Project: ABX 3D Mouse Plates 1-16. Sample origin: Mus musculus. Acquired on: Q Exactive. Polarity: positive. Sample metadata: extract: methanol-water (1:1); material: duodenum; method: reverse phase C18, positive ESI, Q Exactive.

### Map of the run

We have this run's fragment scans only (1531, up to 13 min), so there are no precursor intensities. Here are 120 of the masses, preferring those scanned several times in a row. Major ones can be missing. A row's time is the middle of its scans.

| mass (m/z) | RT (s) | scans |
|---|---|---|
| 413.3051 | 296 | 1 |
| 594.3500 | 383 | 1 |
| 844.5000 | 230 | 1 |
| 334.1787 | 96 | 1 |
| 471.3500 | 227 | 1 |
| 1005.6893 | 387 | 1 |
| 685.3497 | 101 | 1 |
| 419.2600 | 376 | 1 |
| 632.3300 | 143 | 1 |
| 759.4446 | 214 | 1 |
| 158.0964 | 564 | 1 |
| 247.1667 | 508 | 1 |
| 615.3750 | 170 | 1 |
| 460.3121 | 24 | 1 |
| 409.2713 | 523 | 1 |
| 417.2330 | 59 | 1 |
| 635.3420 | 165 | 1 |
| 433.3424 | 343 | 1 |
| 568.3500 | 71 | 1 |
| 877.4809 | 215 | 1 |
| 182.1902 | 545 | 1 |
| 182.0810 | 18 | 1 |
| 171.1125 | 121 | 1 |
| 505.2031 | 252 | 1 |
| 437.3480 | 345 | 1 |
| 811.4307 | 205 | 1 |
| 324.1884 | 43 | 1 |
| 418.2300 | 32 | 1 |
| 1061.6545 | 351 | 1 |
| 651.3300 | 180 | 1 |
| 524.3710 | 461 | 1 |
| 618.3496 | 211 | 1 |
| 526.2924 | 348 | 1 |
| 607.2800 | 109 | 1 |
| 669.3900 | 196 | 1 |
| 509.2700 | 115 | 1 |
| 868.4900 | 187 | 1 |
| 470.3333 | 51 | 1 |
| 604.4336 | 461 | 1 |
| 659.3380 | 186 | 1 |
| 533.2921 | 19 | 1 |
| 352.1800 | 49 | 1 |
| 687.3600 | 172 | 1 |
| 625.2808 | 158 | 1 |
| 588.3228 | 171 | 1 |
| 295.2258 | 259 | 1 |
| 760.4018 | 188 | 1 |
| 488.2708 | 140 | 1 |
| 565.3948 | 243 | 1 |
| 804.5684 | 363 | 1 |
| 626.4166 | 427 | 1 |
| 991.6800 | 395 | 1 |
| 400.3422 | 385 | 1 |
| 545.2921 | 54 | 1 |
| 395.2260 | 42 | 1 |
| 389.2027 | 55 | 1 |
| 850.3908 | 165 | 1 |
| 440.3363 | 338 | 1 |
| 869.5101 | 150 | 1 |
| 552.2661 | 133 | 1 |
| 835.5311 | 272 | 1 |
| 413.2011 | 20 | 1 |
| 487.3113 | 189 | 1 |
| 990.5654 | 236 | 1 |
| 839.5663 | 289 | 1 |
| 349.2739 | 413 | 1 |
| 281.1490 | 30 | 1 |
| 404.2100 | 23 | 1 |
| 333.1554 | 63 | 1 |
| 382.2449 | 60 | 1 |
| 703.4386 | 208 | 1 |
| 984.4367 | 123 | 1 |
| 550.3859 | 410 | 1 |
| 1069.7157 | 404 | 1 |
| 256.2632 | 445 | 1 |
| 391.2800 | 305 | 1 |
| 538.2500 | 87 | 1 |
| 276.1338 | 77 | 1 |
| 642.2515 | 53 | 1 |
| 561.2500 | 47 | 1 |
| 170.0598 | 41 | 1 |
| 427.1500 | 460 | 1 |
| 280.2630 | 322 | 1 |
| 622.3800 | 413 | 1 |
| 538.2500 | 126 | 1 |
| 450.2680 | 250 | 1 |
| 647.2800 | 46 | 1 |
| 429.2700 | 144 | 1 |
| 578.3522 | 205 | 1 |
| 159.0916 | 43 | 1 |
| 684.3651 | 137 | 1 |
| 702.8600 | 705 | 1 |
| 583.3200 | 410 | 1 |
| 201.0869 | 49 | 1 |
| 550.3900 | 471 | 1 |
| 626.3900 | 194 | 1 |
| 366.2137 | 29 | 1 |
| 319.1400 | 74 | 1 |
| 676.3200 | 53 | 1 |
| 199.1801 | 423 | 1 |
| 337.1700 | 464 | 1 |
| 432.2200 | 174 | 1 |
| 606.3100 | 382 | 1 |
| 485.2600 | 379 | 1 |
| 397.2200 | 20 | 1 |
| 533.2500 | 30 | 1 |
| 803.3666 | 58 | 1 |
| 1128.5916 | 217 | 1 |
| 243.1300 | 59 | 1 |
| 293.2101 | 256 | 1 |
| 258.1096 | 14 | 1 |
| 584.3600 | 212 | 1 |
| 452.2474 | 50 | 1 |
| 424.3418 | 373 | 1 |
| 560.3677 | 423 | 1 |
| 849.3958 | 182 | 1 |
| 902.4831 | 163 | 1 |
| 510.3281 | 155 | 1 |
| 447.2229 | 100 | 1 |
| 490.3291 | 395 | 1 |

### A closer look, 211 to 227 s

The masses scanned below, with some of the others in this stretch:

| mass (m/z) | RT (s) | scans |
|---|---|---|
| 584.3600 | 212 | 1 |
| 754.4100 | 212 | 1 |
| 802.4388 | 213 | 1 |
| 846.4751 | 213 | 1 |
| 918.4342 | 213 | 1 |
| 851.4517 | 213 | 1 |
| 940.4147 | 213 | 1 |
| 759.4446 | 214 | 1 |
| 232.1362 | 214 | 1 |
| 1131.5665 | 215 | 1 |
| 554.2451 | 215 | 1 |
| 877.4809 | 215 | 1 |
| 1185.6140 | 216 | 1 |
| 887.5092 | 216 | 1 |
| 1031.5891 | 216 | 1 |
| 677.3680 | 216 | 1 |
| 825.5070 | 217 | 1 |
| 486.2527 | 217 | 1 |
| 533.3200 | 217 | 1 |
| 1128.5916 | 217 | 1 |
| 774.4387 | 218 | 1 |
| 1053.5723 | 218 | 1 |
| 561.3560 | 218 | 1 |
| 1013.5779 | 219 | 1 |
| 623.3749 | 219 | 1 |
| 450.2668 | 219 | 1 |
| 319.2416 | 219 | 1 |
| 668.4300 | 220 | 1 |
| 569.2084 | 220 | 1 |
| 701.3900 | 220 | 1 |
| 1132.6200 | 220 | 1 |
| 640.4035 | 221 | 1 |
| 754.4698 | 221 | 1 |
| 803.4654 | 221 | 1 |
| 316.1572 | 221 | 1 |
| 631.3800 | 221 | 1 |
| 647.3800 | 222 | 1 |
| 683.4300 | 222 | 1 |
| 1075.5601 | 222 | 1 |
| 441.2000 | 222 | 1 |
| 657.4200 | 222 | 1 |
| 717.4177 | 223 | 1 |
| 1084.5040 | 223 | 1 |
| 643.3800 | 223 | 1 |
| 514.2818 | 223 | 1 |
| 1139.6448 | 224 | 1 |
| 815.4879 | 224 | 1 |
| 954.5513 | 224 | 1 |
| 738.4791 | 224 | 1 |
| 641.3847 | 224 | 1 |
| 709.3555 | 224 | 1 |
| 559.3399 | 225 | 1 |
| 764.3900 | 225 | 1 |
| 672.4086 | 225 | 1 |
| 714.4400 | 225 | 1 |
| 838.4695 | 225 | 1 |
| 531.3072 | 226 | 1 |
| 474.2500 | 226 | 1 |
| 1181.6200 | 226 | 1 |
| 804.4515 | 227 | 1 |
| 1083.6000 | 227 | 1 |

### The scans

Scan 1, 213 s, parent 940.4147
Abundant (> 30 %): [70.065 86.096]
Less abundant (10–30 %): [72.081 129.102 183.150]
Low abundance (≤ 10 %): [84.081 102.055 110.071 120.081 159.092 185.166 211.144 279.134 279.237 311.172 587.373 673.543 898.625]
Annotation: Small ions: 159.092 C10H11N2+, 120.081 C8H10N+, 110.071 C5H8N3+, 102.055 C4H8NO2+, 86.096 C5H12N+, 84.081 C5H10N+, 72.081 C4H10N+, 70.065 C4H8N+. Possible markers: 86.096 (leucine or isoleucine immonium), 70.065 (proline immonium).

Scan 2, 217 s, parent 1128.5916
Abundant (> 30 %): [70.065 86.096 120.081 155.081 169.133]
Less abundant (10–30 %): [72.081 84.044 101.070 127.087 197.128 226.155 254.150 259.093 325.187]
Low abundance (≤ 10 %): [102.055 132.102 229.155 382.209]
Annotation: Small ions: 169.133 C9H17N2O+, 127.087 C6H11N2O+, 120.081 C8H10N+, 102.055 C4H8NO2+, 101.070 C4H9N2O+, 86.096 C5H12N+, 84.044 C4H6NO+, 72.081 C4H10N+, 70.065 C4H8N+. Possible markers: 120.081 (phenylalanine immonium), 86.096 (leucine or isoleucine immonium), 70.065 (proline immonium).

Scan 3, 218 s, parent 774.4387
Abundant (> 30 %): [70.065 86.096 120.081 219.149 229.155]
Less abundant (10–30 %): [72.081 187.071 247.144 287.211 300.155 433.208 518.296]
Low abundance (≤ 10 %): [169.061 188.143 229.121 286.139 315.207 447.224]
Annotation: Ion C38H60N7O10+, likely [M+H]+ of C38H59N7O10; structure open.
Peak formulas, by exact mass:
  70.065 C4H8N+
  72.081 C4H10N+
  86.096 C5H12N+
  120.081 C8H10N+
  169.061 C7H9N2O3+
  187.071 C7H11N2O4+
  188.143 C13H18N+
  219.149 C13H19N2O+
  229.121 C15H17O2+
  229.155 C11H21N2O3+
  247.144 C14H19N2O2+
  286.139 C12H20N3O5+
  287.211 C18H27N2O+
  300.155 C13H22N3O5+
  315.207 C19H27N2O2+

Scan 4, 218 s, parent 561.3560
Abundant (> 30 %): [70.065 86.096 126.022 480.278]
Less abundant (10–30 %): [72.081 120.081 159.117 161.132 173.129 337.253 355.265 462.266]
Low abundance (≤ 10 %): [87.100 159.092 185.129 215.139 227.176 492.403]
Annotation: Ion formula probably C28H53N2O7S+. Likely class: Steroids and steroid derivatives.
Possible structures for C28H49NO7S [M+NH4]+ (probability):
  CCC1C(O)C2C3CCC(C(C)CCC(=O)NCCS(=O)(=O)O)C3(C)CC(O)C2C2(C)CCC(O)CC12 (0.10)
  COC1(OC)CCC2(C)C(CC(O)C3C2CCC2(C)C(C(C)CCC(=O)NCCS(=O)(=O)O)CCC32)C1 (in silico) (0.06)
  other (0.84)
Peak formulas, by exact mass:
  70.065 C4H8N+
  72.081 C4H10N+
  86.096 C5H12N+
  120.081 C8H10N+
  126.022 C2H8NO3S+
  159.092 C10H11N2+
  159.117 C12H15+
  161.132 C12H17+
  173.129 C8H17N2O2+
  185.129 C9H17N2O2+
  215.139 C10H19N2O3+
  227.176 C12H23N2O2+
  337.253 C16H37N2O3S+
  462.266 C26H40NO4S+
  480.278 C26H42NO5S+

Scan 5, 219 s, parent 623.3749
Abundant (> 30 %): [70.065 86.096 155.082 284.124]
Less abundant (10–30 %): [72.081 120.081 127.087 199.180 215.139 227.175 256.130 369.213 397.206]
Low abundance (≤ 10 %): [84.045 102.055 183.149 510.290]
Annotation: Ion formula probably C30H51N6O8+. Another ion of the same compound would help confirm this.
Peak formulas, by exact mass:
  70.065 C4H8N+
  72.081 C4H10N+
  84.045 C4H6NO+
  86.096 C5H12N+
  102.055 C4H8NO2+
  120.081 C8H10N+
  127.087 C6H11N2O+
  155.082 C7H11N2O2+
  183.149 C10H19N2O+
  199.180 C11H23N2O+
  215.139 C10H19N2O3+
  227.175 C12H23N2O2+
  256.130 C11H18N3O4+
  284.124 C12H18N3O5+
  369.213 C17H29N4O5+

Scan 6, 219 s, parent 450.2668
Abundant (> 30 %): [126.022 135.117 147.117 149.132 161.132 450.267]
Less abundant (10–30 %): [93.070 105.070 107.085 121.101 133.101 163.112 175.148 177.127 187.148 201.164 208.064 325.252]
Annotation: [M+H-2H2O]+ of C25H43NO6S; a weak lead is CC(CC(=O)NCCS(=O)(=O)O)C1CCC2C3C(O)CC4CC(O)CCC4(C)C3CCC12C or something close to it. Likely class: Steroids and steroid derivatives.
Peak formulas, by exact mass:
  93.070 C7H9+
  105.070 C8H9+
  107.085 C8H11+
  121.101 C9H13+
  126.022 C2H8NO3S+
  133.101 C10H13+
  135.117 C10H15+
  147.117 C11H15+
  149.132 C11H17+
  161.132 C12H17+
  163.112 C11H15O+
  175.148 C13H19+
  177.127 C12H17O+
  187.148 C14H19+
  201.164 C15H21+
  208.064 C7H14NO4S+
  325.252 C23H33O+
  450.267 precursor

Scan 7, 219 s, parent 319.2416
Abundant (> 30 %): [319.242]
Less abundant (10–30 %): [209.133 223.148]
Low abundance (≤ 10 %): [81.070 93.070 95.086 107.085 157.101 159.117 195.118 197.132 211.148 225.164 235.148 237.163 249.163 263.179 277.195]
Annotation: Precursor loses C3H6 to 277.195, C4H8 to 263.179. Small ions: 159.117 C12H15+, 157.101 C12H13+, 107.085 C8H11+, 95.086 C7H11+, 93.070 C7H9+, 81.070 C6H9+.

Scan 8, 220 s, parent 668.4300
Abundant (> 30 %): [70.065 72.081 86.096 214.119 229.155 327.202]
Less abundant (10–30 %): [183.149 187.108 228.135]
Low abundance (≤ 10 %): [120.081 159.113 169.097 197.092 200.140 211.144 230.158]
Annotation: Ion formula probably C32H58N7O8+. This scan alone may not settle the call.
Peak formulas, by exact mass:
  70.065 C4H8N+
  72.081 C4H10N+
  86.096 C5H12N+
  120.081 C8H10N+
  159.113 C7H15N2O2+
  169.097 C8H13N2O2+
  183.149 C10H19N2O+
  187.108 C8H15N2O3+
  197.092 C9H13N2O3+
  200.140 C9H18N3O2+
  211.144 C11H19N2O2+
  214.119 C9H16N3O3+
  228.135 C10H18N3O3+
  229.155 C11H21N2O3+

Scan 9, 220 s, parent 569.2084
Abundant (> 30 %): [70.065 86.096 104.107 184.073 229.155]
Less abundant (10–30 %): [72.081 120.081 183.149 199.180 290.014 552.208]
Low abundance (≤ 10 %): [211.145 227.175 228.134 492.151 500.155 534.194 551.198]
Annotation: Small ions: 120.081 C8H10N+, 104.107 C5H14NO+, 86.096 C5H12N+, 72.081 C4H10N+, 70.065 C4H8N+. Possible markers: 104.107 (choline), 70.065 (proline immonium). Formula candidates: C24H33N4O12+, score 0.38.

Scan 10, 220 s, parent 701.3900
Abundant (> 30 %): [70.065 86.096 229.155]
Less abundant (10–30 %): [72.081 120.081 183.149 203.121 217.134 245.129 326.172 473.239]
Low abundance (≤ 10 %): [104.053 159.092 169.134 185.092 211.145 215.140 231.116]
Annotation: Ion formula probably C35H53N6O9+.
Peak formulas, by exact mass:
  70.065 C4H8N+
  72.081 C4H10N+
  86.096 C5H12N+
  120.081 C8H10N+
  159.092 C10H11N2+
  169.134 C9H17N2O+
  183.149 C10H19N2O+
  185.092 C8H13N2O3+
  211.145 C11H19N2O2+
  215.140 C10H19N2O3+
  217.134 C13H17N2O+
  229.155 C11H21N2O3+
  231.116 C18H15+
  245.129 C14H17N2O2+
  473.239 C24H33N4O6+

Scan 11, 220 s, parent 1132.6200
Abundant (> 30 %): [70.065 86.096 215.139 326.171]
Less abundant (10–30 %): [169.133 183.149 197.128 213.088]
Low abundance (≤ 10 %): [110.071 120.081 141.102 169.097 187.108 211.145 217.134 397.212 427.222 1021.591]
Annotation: Small ions: 169.133 C9H17N2O+, 169.097 C8H13N2O2+, 141.102 C7H13N2O+, 110.071 C5H8N3+, 86.096 C5H12N+, 70.065 C4H8N+. Possible markers: 86.096 (leucine or isoleucine immonium), 70.065 (proline immonium).

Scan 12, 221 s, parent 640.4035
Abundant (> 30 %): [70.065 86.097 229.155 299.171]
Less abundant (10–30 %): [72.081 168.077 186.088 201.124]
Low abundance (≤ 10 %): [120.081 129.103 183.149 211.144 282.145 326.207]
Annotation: Ion C30H54N7O8+, likely [M+H]+ of C30H53N7O8; structure open.
Peak formulas, by exact mass:
  70.065 C4H8N+
  72.081 C4H10N+
  86.097 C5H12N+
  120.081 C8H10N+
  168.077 C7H10N3O2+
  183.149 C10H19N2O+
  186.088 C7H12N3O3+
  201.124 C9H17N2O3+
  211.144 C11H19N2O2+
  229.155 C11H21N2O3+
  282.145 C13H20N3O4+
  326.207 C16H28N3O4+

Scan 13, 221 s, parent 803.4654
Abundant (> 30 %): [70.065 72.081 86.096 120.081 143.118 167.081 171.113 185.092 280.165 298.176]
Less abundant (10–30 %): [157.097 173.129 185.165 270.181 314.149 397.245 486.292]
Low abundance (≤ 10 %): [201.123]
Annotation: Ion formula probably C39H63N8O10+.
Peak formulas, by exact mass:
  70.065 C4H8N+
  72.081 C4H10N+
  86.096 C5H12N+
  120.081 C8H10N+
  143.118 C7H15N2O+
  157.097 C7H13N2O2+
  167.081 C8H11N2O2+
  171.113 C8H15N2O2+
  173.129 C8H17N2O2+
  185.092 C8H13N2O3+
  185.165 C10H21N2O+
  201.123 C9H17N2O3+
  270.181 C13H24N3O3+
  280.165 C14H22N3O3+
  298.176 C14H24N3O4+
  314.149 C17H20N3O3+
  486.292 C22H40N5O7+

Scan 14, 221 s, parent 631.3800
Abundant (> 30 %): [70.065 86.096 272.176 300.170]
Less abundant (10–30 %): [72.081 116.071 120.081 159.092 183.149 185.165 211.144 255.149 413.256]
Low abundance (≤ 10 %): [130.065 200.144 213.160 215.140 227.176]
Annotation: Small ions: 159.092 C10H11N2+, 130.065 C9H8N+, 120.081 C8H10N+, 116.071 C5H10NO2+, 86.096 C5H12N+, 72.081 C4H10N+, 70.065 C4H8N+. Possible markers: 159.092 (tryptophan immonium), 86.096 (leucine or isoleucine immonium), 70.065 (proline immonium).

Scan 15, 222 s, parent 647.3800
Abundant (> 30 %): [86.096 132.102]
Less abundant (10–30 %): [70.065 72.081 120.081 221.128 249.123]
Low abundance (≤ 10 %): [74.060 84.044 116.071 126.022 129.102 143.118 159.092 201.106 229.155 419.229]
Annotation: Small ions: 159.092 C10H11N2+, 132.102 C6H14NO2+, 120.081 C8H10N+, 116.071 C5H10NO2+, 86.096 C5H12N+, 84.044 C4H6NO+, 74.060 C3H8NO+, 72.081 C4H10N+, 70.065 C4H8N+. Possible markers: 120.081 (phenylalanine immonium), 86.096 (leucine or isoleucine immonium), 70.065 (proline immonium). Formula candidates: C37H51N4O6+, score 0.09.

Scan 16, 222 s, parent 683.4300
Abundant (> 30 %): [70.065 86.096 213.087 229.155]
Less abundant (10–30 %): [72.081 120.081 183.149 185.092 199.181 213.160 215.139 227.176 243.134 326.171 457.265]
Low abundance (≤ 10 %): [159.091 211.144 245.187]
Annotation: Small ions: 159.091 C10H11N2+, 120.081 C8H10N+, 86.096 C5H12N+, 72.081 C4H10N+, 70.065 C4H8N+. Possible markers: 120.081 (phenylalanine immonium), 86.096 (leucine or isoleucine immonium), 70.065 (proline immonium).

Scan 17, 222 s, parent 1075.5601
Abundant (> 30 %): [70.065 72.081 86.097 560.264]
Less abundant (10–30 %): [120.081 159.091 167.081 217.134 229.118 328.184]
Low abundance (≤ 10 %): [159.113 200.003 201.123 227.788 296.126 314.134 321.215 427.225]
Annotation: Small ions: 167.081 C8H11N2O2+, 159.113 C7H15N2O2+, 159.091 C10H11N2+, 120.081 C8H10N+, 86.097 C5H12N+, 72.081 C4H10N+, 70.065 C4H8N+. Possible markers: 120.081 (phenylalanine immonium), 86.097 (leucine or isoleucine immonium), 70.065 (proline immonium).

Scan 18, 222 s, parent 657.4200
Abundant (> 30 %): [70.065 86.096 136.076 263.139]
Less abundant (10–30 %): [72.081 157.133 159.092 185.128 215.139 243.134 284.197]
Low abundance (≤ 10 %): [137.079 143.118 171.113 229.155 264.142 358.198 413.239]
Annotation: Ion formula probably C31H57N6O9+. Another ion of the same compound would help confirm this.
Peak formulas, by exact mass:
  70.065 C4H8N+
  72.081 C4H10N+
  86.096 C5H12N+
  136.076 C8H10NO+
  143.118 C7H15N2O+
  157.133 C8H17N2O+
  159.092 C10H11N2+
  171.113 C8H15N2O2+
  185.128 C9H17N2O2+
  215.139 C10H19N2O3+
  229.155 C11H21N2O3+
  243.134 C11H19N2O4+
  263.139 C14H19N2O3+
  284.197 C14H26N3O3+
  358.198 C16H28N3O6+
  413.239 C19H33N4O6+

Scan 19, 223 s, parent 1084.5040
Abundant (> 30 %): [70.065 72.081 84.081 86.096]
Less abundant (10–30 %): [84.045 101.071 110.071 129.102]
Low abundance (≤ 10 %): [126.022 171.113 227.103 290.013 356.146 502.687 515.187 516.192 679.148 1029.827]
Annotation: Small ions: 110.071 C5H8N3+, 101.071 C4H9N2O+, 86.096 C5H12N+, 84.081 C5H10N+, 84.045 C4H6NO+, 72.081 C4H10N+, 70.065 C4H8N+. Possible markers: 110.071 (histidine immonium), 86.096 (leucine or isoleucine immonium), 84.081 (lysine or pipecolate immonium).

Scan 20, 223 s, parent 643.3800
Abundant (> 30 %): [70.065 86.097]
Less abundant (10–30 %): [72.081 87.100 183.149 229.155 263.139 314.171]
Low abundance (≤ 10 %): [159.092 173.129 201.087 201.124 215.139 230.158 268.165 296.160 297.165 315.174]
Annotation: Ion formula probably C33H51N6O7+. The call may need more than this one scan.
Possible structures for C33H50N6O7 [M+H]+ (probability):
  CCC(C)C(NC(=O)C1CCCN1C(=O)C(Cc1ccccc1)NC(=O)C1CCCN1C(=O)CN)C(=O)NC(CC(C)C)C(=O)O (0.07)
  CCC(C)C(NC(=O)C(NC(=O)C1CCCN1C(=O)C(Cc1ccccc1)NC(=O)C1CCCN1C(=O)CN)C(C)CC)C(=O)O (0.03)
  other (0.90)
Peak formulas, by exact mass:
  70.065 C4H8N+
  72.081 C4H10N+
  86.097 C5H12N+
  159.092 C10H11N2+
  173.129 C8H17N2O2+
  183.149 C10H19N2O+
  201.087 C8H13N2O4+
  201.124 C9H17N2O3+
  215.139 C10H19N2O3+
  229.155 C11H21N2O3+
  263.139 C14H19N2O3+
  268.165 C13H22N3O3+
  296.160 C14H22N3O4+
  314.171 C14H24N3O5+
  315.174 C23H23O+

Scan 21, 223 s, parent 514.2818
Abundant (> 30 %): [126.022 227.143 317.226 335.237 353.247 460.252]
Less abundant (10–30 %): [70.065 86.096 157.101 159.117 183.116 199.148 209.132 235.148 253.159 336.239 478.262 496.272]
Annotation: [M+H]+ of C26H43NO7S; best candidate, uncertain: 7-oxo-taurodeoxycholate, CC(CCC(=O)NCCS(=O)(=O)O)C1CCC2C3C(=O)CC4CC(O)CCC4(C)C3CC(O)C12C. Likely class: Steroids and steroid derivatives.
Possible structures for C26H43NO7S [M+H]+ (probability):
  7-oxo-taurodeoxycholate, CC(CCC(=O)NCCS(=O)(=O)O)C1CCC2C3C(=O)CC4CC(O)CCC4(C)C3CC(O)C12C (0.55)
  other (0.45)
Peak formulas, by exact mass:
  70.065 C4H8N+
  86.096 C5H12N+
  126.022 C2H8NO3S+
  157.101 C12H13+
  159.117 C12H15+
  183.116 C14H15+
  199.148 C15H19+
  209.132 C16H17+
  227.143 C16H19O+
  235.148 C18H19+
  253.159 C18H21O+
  317.226 C24H29+
  335.237 C24H31O+
  353.247 C24H33O2+
  460.252 C26H38NO4S+ (loss of 3 H2O)
  478.262 C26H40NO5S+ (loss of 2 H2O)
  496.272 C26H42NO6S+ (loss of H2O)

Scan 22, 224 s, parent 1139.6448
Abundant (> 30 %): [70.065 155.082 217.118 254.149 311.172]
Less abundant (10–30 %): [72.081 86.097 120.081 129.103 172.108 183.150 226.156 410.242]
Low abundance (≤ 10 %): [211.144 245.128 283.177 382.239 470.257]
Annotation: Small ions: 155.082 C7H11N2O2+, 120.081 C8H10N+, 86.097 C5H12N+, 72.081 C4H10N+, 70.065 C4H8N+. Possible markers: 86.097 (leucine or isoleucine immonium), 70.065 (proline immonium).

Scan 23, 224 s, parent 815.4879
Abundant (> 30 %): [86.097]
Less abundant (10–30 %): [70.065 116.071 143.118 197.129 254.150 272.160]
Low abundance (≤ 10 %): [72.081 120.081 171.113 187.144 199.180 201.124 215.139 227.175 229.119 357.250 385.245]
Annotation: Ion formula probably C37H67N8O12+.
Peak formulas, by exact mass:
  70.065 C4H8N+
  72.081 C4H10N+
  86.097 C5H12N+
  116.071 C5H10NO2+
  120.081 C8H10N+
  143.118 C7H15N2O+
  171.113 C8H15N2O2+
  187.144 C9H19N2O2+
  197.129 C10H17N2O2+
  199.180 C11H23N2O+
  201.124 C9H17N2O3+
  215.139 C10H19N2O3+
  227.175 C12H23N2O2+
  229.119 C10H17N2O4+
  254.150 C12H20N3O3+
  272.160 C12H22N3O4+

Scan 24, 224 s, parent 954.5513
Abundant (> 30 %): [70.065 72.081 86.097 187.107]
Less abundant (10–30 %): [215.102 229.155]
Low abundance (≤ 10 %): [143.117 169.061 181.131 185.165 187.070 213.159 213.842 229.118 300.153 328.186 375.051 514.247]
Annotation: Ion C44H76N9O14+, likely [M+H]+ of C44H75N9O14; structure open.
Peak formulas, by exact mass:
  70.065 C4H8N+
  72.081 C4H10N+
  86.097 C5H12N+
  143.117 C7H15N2O+
  169.061 C7H9N2O3+
  185.165 C10H21N2O+
  187.107 C8H15N2O3+
  215.102 C9H15N2O4+
  229.118 C10H17N2O4+
  229.155 C11H21N2O3+
  300.153 C9H18N9O3+
  328.186 C15H26N3O5+

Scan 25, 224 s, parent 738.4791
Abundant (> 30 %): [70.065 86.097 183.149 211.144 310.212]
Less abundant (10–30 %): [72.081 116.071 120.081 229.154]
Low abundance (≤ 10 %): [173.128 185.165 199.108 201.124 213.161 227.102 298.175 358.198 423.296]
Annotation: Ion C36H64N7O9+, likely [M+H]+ of C36H63N7O9; structure open. Likely class: Polypeptides.
Peak formulas, by exact mass:
  70.065 C4H8N+
  72.081 C4H10N+
  86.097 C5H12N+
  116.071 C5H10NO2+
  120.081 C8H10N+
  173.128 C8H17N2O2+
  183.149 C10H19N2O+
  185.165 C10H21N2O+
  199.108 C9H15N2O3+
  201.124 C9H17N2O3+
  211.144 C11H19N2O2+
  213.161 C11H21N2O2+
  227.102 C10H15N2O4+
  229.154 C11H21N2O3+
  298.175 C14H24N3O4+
  310.212 C16H28N3O3+

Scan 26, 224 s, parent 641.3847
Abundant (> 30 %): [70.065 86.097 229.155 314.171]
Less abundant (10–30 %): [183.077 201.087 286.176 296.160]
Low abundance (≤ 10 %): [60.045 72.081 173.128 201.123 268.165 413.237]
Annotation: Ion C30H53N6O9+, likely [M+H]+ of C30H52N6O9; structure open.
Peak formulas, by exact mass:
  60.045 C2H6NO+
  70.065 C4H8N+
  72.081 C4H10N+
  86.097 C5H12N+
  173.128 C8H17N2O2+
  183.077 C8H11N2O3+
  201.087 C8H13N2O4+
  201.123 C9H17N2O3+
  229.155 C11H21N2O3+
  268.165 C13H22N3O3+
  286.176 C13H24N3O4+
  296.160 C14H22N3O4+
  314.171 C14H24N3O5+

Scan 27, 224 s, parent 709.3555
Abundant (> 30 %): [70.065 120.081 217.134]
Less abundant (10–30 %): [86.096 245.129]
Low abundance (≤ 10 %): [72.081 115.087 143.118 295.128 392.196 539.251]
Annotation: Ion C36H49N6O9+, likely [M+H]+ of C36H48N6O9; structure open. Likely class: Polypeptides.
Peak formulas, by exact mass:
  70.065 C4H8N+
  72.081 C4H10N+
  86.096 C5H12N+
  115.087 C5H11N2O+
  120.081 C8H10N+
  143.118 C7H15N2O+
  217.134 C13H17N2O+
  245.129 C14H17N2O2+
  392.196 C23H26N3O3+
  539.251 C28H35N4O7+

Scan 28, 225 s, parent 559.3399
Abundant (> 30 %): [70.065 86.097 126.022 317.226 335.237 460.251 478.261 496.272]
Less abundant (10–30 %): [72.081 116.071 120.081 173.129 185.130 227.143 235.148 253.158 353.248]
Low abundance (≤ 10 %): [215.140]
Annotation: Small ions: 120.081 C8H10N+, 116.071 C5H10NO2+, 86.097 C5H12N+, 72.081 C4H10N+, 70.065 C4H8N+. Possible markers: 86.097 (leucine or isoleucine immonium), 70.065 (proline immonium). Formula candidates: C28H51N2O7S+, score 0.08.

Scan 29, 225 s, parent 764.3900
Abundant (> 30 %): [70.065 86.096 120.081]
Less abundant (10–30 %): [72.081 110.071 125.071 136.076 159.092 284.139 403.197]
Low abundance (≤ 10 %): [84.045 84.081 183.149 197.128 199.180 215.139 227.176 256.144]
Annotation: Small ions: 159.092 C10H11N2+, 136.076 C8H10NO+, 125.071 C6H9N2O+, 120.081 C8H10N+, 110.071 C5H8N3+, 86.096 C5H12N+, 84.081 C5H10N+, 84.045 C4H6NO+, 72.081 C4H10N+, 70.065 C4H8N+. Possible markers: 159.092 (tryptophan immonium), 136.076 (tyrosine immonium), 120.081 (phenylalanine immonium).

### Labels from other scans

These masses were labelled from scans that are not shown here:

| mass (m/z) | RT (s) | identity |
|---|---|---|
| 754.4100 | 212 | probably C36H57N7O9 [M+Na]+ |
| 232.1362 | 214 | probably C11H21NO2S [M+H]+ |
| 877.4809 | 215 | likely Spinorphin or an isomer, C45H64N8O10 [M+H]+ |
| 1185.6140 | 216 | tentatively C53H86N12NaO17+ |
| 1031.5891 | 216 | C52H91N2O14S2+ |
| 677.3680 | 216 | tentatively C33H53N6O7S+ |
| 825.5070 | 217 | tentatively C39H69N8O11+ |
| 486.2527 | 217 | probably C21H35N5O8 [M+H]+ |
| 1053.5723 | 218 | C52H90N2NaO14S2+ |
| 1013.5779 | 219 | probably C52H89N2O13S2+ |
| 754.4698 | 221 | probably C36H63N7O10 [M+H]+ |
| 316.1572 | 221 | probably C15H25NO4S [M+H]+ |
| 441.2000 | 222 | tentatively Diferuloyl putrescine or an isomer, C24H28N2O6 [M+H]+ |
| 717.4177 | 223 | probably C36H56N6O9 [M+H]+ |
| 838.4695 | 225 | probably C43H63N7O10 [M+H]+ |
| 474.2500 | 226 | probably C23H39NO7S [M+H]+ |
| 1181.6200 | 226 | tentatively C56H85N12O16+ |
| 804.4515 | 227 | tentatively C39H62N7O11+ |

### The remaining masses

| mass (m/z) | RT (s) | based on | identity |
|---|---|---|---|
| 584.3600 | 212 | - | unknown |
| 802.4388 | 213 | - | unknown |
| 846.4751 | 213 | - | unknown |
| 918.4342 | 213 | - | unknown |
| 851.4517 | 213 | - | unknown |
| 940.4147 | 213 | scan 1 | unknown |
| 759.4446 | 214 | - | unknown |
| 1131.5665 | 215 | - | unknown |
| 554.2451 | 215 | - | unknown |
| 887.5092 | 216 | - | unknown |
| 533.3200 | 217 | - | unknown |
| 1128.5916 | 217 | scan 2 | unknown |
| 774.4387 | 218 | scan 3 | probably C38H59N7O10 [M+H]+ |
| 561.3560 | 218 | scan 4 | tentatively C28H53N2O7S+ |
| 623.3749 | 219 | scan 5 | tentatively C30H51N6O8+ |
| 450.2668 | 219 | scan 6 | tentatively CC(CC(=O)NCCS(=O)(=O)O)C1CCC2C3C(O)CC4CC(O)CCC4(C)C3CCC12C or an isomer, C25H43NO6S [M+H-2H2O]+ |
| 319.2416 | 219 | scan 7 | unknown |
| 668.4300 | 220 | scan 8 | tentatively C32H58N7O8+ |
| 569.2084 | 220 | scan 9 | unknown |
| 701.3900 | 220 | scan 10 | tentatively C35H53N6O9+ |
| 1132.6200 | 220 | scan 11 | unknown |
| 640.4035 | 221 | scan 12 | probably C30H53N7O8 [M+H]+ |
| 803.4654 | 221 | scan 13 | tentatively C39H63N8O10+ |
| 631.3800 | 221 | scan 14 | unknown |
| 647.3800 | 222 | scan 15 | unknown |
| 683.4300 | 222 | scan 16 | unknown |
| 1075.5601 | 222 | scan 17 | unknown |
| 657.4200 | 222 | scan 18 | tentatively C31H57N6O9+ |
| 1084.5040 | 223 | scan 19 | unknown |
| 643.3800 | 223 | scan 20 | tentatively C33H51N6O7+ |
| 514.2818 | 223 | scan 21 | tentatively 7-oxo-taurodeoxycholate, C26H43NO7S [M+H]+ |
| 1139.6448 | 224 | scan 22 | unknown |
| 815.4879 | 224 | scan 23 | tentatively C37H67N8O12+ |
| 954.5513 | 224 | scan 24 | probably C44H75N9O14 [M+H]+ |
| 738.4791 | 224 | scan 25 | probably C36H63N7O9 [M+H]+ |
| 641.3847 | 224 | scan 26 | probably C30H52N6O9 [M+H]+ |
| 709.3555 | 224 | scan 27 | probably C36H48N6O9 [M+H]+ |
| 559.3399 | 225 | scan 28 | unknown |
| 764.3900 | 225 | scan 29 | unknown |
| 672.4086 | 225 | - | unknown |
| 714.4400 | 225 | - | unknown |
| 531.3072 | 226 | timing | probably [M+NH4]+ of the molecule that gives 514.2818 (tentatively 7-oxo-taurodeoxycholate) |
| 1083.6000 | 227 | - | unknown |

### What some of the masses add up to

- At 223 s, 2 masses probably come from one molecule, tentatively 7-oxo-taurodeoxycholate (C26H43NO7S): 514.2818 [M+H]+ and 531.3072 [M+NH4]+.